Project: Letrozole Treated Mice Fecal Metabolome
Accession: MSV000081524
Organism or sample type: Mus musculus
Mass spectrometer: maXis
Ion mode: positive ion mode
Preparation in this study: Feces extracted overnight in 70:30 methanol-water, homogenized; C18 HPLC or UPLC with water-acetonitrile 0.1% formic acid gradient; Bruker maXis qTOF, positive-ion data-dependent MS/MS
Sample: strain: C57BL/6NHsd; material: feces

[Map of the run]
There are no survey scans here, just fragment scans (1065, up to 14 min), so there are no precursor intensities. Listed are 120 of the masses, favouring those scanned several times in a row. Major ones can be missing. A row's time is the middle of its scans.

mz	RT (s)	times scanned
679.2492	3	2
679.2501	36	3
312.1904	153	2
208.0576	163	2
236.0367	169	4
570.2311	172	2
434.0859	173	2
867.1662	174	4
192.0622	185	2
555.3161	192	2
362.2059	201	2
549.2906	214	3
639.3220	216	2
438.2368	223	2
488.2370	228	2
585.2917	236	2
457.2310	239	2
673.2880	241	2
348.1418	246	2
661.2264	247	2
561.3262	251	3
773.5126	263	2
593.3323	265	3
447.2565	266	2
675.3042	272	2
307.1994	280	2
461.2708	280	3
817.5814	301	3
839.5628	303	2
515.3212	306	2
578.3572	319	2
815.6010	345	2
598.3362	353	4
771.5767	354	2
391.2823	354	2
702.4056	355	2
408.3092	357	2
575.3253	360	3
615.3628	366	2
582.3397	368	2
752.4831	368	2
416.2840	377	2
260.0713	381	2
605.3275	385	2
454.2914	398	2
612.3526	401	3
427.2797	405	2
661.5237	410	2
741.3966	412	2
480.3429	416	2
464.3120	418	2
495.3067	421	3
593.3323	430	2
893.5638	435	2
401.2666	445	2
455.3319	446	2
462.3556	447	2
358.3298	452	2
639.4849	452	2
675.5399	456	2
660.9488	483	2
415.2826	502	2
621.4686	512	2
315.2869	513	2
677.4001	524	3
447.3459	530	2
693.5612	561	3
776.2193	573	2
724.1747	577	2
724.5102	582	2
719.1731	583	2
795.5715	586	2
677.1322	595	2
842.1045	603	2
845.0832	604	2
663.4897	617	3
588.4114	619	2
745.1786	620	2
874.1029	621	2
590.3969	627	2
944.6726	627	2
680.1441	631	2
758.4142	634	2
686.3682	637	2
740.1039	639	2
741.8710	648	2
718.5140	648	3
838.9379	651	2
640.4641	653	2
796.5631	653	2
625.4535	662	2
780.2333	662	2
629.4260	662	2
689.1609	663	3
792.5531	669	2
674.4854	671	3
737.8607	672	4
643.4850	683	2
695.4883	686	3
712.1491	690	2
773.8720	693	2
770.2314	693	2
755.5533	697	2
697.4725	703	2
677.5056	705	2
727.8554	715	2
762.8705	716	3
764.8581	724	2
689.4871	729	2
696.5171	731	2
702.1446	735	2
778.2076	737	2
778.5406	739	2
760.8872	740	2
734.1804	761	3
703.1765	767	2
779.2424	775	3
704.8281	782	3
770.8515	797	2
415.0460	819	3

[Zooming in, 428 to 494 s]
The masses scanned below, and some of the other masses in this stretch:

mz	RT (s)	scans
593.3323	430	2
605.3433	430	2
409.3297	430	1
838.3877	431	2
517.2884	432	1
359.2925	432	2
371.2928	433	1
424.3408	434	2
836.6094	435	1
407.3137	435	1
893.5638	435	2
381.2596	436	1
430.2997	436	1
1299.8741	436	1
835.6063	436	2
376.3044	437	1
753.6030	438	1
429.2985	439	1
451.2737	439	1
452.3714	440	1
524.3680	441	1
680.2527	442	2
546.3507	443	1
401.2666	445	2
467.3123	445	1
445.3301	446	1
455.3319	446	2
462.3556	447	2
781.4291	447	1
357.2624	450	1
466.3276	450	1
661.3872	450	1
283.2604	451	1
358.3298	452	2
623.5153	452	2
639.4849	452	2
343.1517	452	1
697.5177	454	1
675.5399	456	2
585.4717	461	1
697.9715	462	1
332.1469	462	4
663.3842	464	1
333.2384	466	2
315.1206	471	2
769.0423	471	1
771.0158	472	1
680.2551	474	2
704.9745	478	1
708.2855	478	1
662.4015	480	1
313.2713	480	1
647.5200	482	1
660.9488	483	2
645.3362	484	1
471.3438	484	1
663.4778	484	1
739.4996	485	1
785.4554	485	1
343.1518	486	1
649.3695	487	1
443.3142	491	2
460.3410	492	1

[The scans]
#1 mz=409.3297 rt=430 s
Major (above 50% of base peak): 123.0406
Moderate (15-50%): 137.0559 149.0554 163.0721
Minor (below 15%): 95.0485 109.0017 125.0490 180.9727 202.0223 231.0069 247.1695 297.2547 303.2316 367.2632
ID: Ion formula probably C25H45O4+. Some main peaks are unassigned, so the spectrum may be mixed.

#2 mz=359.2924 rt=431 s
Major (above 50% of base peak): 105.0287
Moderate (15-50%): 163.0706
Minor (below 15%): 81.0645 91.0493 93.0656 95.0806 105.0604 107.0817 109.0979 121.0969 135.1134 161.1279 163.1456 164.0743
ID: Ion formula probably C24H39O2+. Some main peaks are unassigned, so the spectrum may be mixed.

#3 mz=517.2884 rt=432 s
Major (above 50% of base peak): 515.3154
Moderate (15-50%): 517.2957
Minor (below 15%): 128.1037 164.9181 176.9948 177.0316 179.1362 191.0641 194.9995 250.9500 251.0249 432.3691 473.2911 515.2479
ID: Ion formula probably C24H47NaO8P+. This ion alone may not settle the call. Some main peaks are unassigned, so the spectrum may be mixed.

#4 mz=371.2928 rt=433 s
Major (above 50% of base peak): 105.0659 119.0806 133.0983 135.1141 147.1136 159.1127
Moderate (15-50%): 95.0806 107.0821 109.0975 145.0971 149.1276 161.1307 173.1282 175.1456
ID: Composition C25H39O2+; not identified further. A better scan would help confirm this. Some main peaks are unassigned, so the spectrum may be mixed.

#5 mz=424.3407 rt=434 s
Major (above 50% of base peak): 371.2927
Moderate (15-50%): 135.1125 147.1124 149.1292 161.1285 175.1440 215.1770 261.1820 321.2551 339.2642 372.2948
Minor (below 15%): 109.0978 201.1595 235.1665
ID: Ion formula probably C25H46NO4+. This ion alone may not settle the call. Some main peaks are unassigned, so the spectrum may be mixed.

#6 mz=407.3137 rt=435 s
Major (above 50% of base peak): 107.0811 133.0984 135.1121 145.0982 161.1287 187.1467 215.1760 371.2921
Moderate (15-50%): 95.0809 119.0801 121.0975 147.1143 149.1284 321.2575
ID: Ion formula probably C25H43O4+. This ion alone may not settle the call. Some main peaks are unassigned, so the spectrum may be mixed.

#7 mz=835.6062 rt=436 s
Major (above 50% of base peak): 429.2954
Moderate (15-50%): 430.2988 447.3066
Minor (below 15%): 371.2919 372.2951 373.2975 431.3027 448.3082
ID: Ion formula probably C50H84NaO8+. (p = 0.69). Class: Steroids and steroid derivatives.
Fragment ions: 447.3066 C27H43O5+; 371.2919 C25H39O2+

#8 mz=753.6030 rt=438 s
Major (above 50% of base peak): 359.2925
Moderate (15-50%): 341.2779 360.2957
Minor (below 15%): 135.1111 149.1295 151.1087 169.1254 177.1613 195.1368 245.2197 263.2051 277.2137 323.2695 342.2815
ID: Composition C48H81O6+; not identified further. A better scan would help confirm this. (p = 0.91).
Fragment ions: 359.2925 C24H39O2+; 341.2779 C24H37O+; 323.2695 C24H35+; 277.2137 C18H29O2+; 195.1368 C12H19O2+; 177.1613 C13H21+

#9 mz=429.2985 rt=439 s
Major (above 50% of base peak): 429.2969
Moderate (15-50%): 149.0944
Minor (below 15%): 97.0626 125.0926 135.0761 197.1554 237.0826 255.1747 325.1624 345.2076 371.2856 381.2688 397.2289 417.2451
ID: Ion formula probably C27H41O4+.

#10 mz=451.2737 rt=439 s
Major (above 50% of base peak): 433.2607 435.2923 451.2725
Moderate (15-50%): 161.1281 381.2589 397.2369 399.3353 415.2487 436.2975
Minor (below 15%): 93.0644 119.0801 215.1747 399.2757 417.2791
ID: Losses from the precursor: H2O to 433.2607, 2 H2O to 415.2487, 3 H2O to 397.2369.

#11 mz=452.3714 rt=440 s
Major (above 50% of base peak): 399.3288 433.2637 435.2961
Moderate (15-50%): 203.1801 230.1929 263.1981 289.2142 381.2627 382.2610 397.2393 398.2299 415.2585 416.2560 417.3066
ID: Ion formula probably C27H50NO4+. Some main peaks are unassigned, so the spectrum may be mixed.

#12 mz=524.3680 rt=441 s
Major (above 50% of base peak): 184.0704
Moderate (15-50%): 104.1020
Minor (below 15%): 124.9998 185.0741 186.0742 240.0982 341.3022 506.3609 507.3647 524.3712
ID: Lipid LPC 18:0 (C26H54NO7P, [M+H]+), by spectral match.
Fragment ions: 524.3712 precursor; 341.3022 C21H41O3+; 184.0704 C5H15NO4P+

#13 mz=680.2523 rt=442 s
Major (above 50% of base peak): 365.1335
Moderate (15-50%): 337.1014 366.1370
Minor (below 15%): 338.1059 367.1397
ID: Formula candidates: C32H42NO15+ 0.30; C30H43NNaO15+ 0.14.

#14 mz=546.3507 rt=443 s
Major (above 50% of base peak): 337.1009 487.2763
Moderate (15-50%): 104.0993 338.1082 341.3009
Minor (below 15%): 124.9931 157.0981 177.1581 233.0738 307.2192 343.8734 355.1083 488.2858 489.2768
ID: Elutes with scan 12, and the two masses fit one molecule, C26H54NO7P, as [M+H]+ there and [M+Na]+ here. The ion is then C26H54NNaO7P+.

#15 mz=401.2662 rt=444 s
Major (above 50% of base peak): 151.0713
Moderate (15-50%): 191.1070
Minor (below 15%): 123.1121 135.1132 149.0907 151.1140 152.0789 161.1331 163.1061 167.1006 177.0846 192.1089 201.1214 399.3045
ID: Ion formula probably C25H37O4+. A better scan would help confirm this. Some main peaks are unassigned, so the spectrum may be mixed.

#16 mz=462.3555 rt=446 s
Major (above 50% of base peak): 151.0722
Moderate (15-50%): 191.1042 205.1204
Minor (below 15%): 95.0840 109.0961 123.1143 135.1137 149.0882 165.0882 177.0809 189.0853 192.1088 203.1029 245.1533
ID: Composition C28H48NO4+; not identified further. A better scan would help confirm this. Some main peaks are unassigned, so the spectrum may be mixed.

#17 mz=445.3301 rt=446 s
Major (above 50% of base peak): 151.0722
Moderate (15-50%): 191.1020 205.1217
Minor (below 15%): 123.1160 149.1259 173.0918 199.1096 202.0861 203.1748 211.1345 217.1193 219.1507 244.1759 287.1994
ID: Ion formula probably C28H45O4+. A better scan would help confirm this. Some main peaks are unassigned, so the spectrum may be mixed.

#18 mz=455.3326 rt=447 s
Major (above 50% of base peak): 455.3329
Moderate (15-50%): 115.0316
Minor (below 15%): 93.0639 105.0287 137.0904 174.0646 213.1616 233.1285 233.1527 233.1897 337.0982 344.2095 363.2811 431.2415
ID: Ion formula probably C24H48NaO6+.

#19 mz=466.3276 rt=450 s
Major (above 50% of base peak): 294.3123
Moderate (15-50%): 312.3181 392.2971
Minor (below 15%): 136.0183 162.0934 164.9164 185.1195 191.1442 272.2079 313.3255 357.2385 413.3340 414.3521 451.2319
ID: Probably LPE O-18:1, C23H48NO6P, as [M+H]+.

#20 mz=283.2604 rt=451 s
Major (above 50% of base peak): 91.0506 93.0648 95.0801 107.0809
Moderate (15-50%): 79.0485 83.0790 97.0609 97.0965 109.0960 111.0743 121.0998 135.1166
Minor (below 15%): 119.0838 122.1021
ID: Ion formula probably C18H35O2+. A better scan would help confirm this. Some main peaks are unassigned, so the spectrum may be mixed.

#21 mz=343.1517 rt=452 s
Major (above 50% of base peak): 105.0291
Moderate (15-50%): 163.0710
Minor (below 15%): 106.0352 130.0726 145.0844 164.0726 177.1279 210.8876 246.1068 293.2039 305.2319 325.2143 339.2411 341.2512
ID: Composition C20H23O5+; not identified further. Some main peaks are unassigned, so the spectrum may be mixed.

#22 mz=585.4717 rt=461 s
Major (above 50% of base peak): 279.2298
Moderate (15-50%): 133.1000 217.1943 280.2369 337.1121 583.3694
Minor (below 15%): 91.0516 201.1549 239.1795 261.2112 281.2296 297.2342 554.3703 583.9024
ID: Ion formula probably C34H65O7+. (p = 0.52).
Fragment ions: 279.2298 C18H31O2+; 133.1000 C10H13+

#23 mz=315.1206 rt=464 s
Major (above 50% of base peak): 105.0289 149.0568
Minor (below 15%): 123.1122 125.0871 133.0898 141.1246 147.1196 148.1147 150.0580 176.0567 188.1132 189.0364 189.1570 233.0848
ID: Composition C18H19O5+; not identified further. Some main peaks are unassigned, so the spectrum may be mixed.

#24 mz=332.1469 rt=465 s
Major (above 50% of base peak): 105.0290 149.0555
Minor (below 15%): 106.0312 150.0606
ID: Ion formula probably C18H22NO5+. This ion alone may not settle the call. Some main peaks are unassigned, so the spectrum may be mixed.

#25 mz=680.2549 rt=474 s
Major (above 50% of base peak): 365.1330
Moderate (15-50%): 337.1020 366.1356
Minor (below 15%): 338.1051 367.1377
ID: Formula candidates: C32H42NO15+ 0.20.

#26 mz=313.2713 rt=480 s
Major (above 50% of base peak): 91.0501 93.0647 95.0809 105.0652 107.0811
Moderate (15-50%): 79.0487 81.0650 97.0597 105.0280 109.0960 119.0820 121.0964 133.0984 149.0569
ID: Ion formula probably C19H37O3+. A better scan would help confirm this. Some main peaks are unassigned, so the spectrum may be mixed.

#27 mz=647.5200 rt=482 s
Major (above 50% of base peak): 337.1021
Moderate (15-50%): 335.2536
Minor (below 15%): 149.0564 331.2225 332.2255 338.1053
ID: Composition C38H72NaO6+; not identified further.

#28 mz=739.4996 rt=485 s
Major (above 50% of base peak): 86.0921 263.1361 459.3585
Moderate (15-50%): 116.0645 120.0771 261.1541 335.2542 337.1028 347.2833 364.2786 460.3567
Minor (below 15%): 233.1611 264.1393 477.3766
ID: Ion C42H67N4O7+, likely [M+H]+ of C42H66N4O7; structure open. A better scan would help confirm this. (p = 0.91).
Fragment ions: 460.3567 C25H50NO6+; 459.3585 C33H47O+; 335.2542 C21H35O3+; 263.1361 C14H19N2O3+; 233.1611 C14H21N2O+

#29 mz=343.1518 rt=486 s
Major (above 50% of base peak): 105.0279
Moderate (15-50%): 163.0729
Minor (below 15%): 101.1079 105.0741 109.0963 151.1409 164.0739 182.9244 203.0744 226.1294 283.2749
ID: Composition C20H23O5+; not identified further. A better scan would help confirm this. Some main peaks are unassigned, so the spectrum may be mixed.

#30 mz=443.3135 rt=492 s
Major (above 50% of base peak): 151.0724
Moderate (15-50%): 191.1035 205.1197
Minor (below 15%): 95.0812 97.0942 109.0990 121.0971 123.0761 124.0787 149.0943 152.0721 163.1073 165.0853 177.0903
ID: Ion formula probably C28H43O4+. A better scan would help confirm this. Some main peaks are unassigned, so the spectrum may be mixed.

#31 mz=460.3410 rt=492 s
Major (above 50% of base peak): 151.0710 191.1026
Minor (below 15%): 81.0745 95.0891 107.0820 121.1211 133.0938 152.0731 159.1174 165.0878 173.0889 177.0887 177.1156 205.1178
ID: Composition C28H46NO4+; not identified further. Some main peaks are unassigned, so the spectrum may be mixed.

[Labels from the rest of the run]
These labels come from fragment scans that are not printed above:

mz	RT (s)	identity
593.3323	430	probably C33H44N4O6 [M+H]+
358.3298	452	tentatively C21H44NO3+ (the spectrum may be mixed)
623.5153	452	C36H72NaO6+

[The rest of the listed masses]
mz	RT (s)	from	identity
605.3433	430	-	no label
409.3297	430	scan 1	tentatively C25H45O4+ (the spectrum may be mixed)
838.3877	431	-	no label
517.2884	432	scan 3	tentatively C24H47NaO8P+ (the spectrum may be mixed)
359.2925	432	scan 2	tentatively C24H39O2+ (the spectrum may be mixed)
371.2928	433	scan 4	probably C25H39O2+ (the spectrum may be mixed)
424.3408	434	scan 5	tentatively C25H46NO4+ (the spectrum may be mixed)
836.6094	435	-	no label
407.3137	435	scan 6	tentatively C25H43O4+ (the spectrum may be mixed)
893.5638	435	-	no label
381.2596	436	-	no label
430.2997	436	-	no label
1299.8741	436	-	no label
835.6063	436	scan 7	tentatively C50H84NaO8+
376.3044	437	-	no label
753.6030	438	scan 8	probably C48H81O6+
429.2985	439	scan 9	tentatively C27H41O4+
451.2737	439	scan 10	no label
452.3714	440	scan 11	tentatively C27H50NO4+ (the spectrum may be mixed)
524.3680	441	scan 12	putatively LPC 18:0, C26H54NO7P [M+H]+
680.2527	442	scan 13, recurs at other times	no label (perhaps background, or a peak's tail)
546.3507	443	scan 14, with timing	probably [M+Na]+ of the molecule that gives 524.3680 (putatively LPC 18:0)
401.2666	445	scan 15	tentatively C25H37O4+ (the spectrum may be mixed)
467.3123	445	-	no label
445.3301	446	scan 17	tentatively C28H45O4+ (the spectrum may be mixed)
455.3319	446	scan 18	tentatively C24H48NaO6+
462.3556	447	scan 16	probably C28H48NO4+ (the spectrum may be mixed)
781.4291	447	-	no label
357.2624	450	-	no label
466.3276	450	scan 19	likely LPE O-18:1, C23H48NO6P [M+H]+
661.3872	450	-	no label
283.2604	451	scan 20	tentatively C18H35O2+ (the spectrum may be mixed)
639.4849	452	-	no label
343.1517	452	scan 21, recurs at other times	probably C20H23O5+ (the spectrum may be mixed) (perhaps background, or a peak's tail)
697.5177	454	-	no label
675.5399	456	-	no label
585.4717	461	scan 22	tentatively C34H65O7+
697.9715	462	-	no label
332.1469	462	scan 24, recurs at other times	tentatively C18H22NO5+ (the spectrum may be mixed) (perhaps background, or a peak's tail)
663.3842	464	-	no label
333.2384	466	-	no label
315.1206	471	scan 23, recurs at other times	probably C18H19O5+ (the spectrum may be mixed) (perhaps background, or a peak's tail)
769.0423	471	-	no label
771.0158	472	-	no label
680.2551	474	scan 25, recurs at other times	no label (perhaps background, or a peak's tail)
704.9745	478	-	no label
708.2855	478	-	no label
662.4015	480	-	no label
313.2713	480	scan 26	tentatively C19H37O3+ (the spectrum may be mixed)
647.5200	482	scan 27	probably C38H72NaO6+
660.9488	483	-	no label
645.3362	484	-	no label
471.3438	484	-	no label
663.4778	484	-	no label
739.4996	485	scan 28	probably C42H66N4O7 [M+H]+
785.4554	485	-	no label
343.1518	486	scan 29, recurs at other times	probably C20H23O5+ (the spectrum may be mixed) (perhaps background, or a peak's tail)
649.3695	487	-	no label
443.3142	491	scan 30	tentatively C28H43O4+ (the spectrum may be mixed)
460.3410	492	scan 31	probably C28H46NO4+ (the spectrum may be mixed)

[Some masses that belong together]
- At 441 s, 2 masses probably come from one molecule, putatively LPC 18:0 (C26H54NO7P): 524.3680 [M+H]+ and 546.3507 [M+Na]+.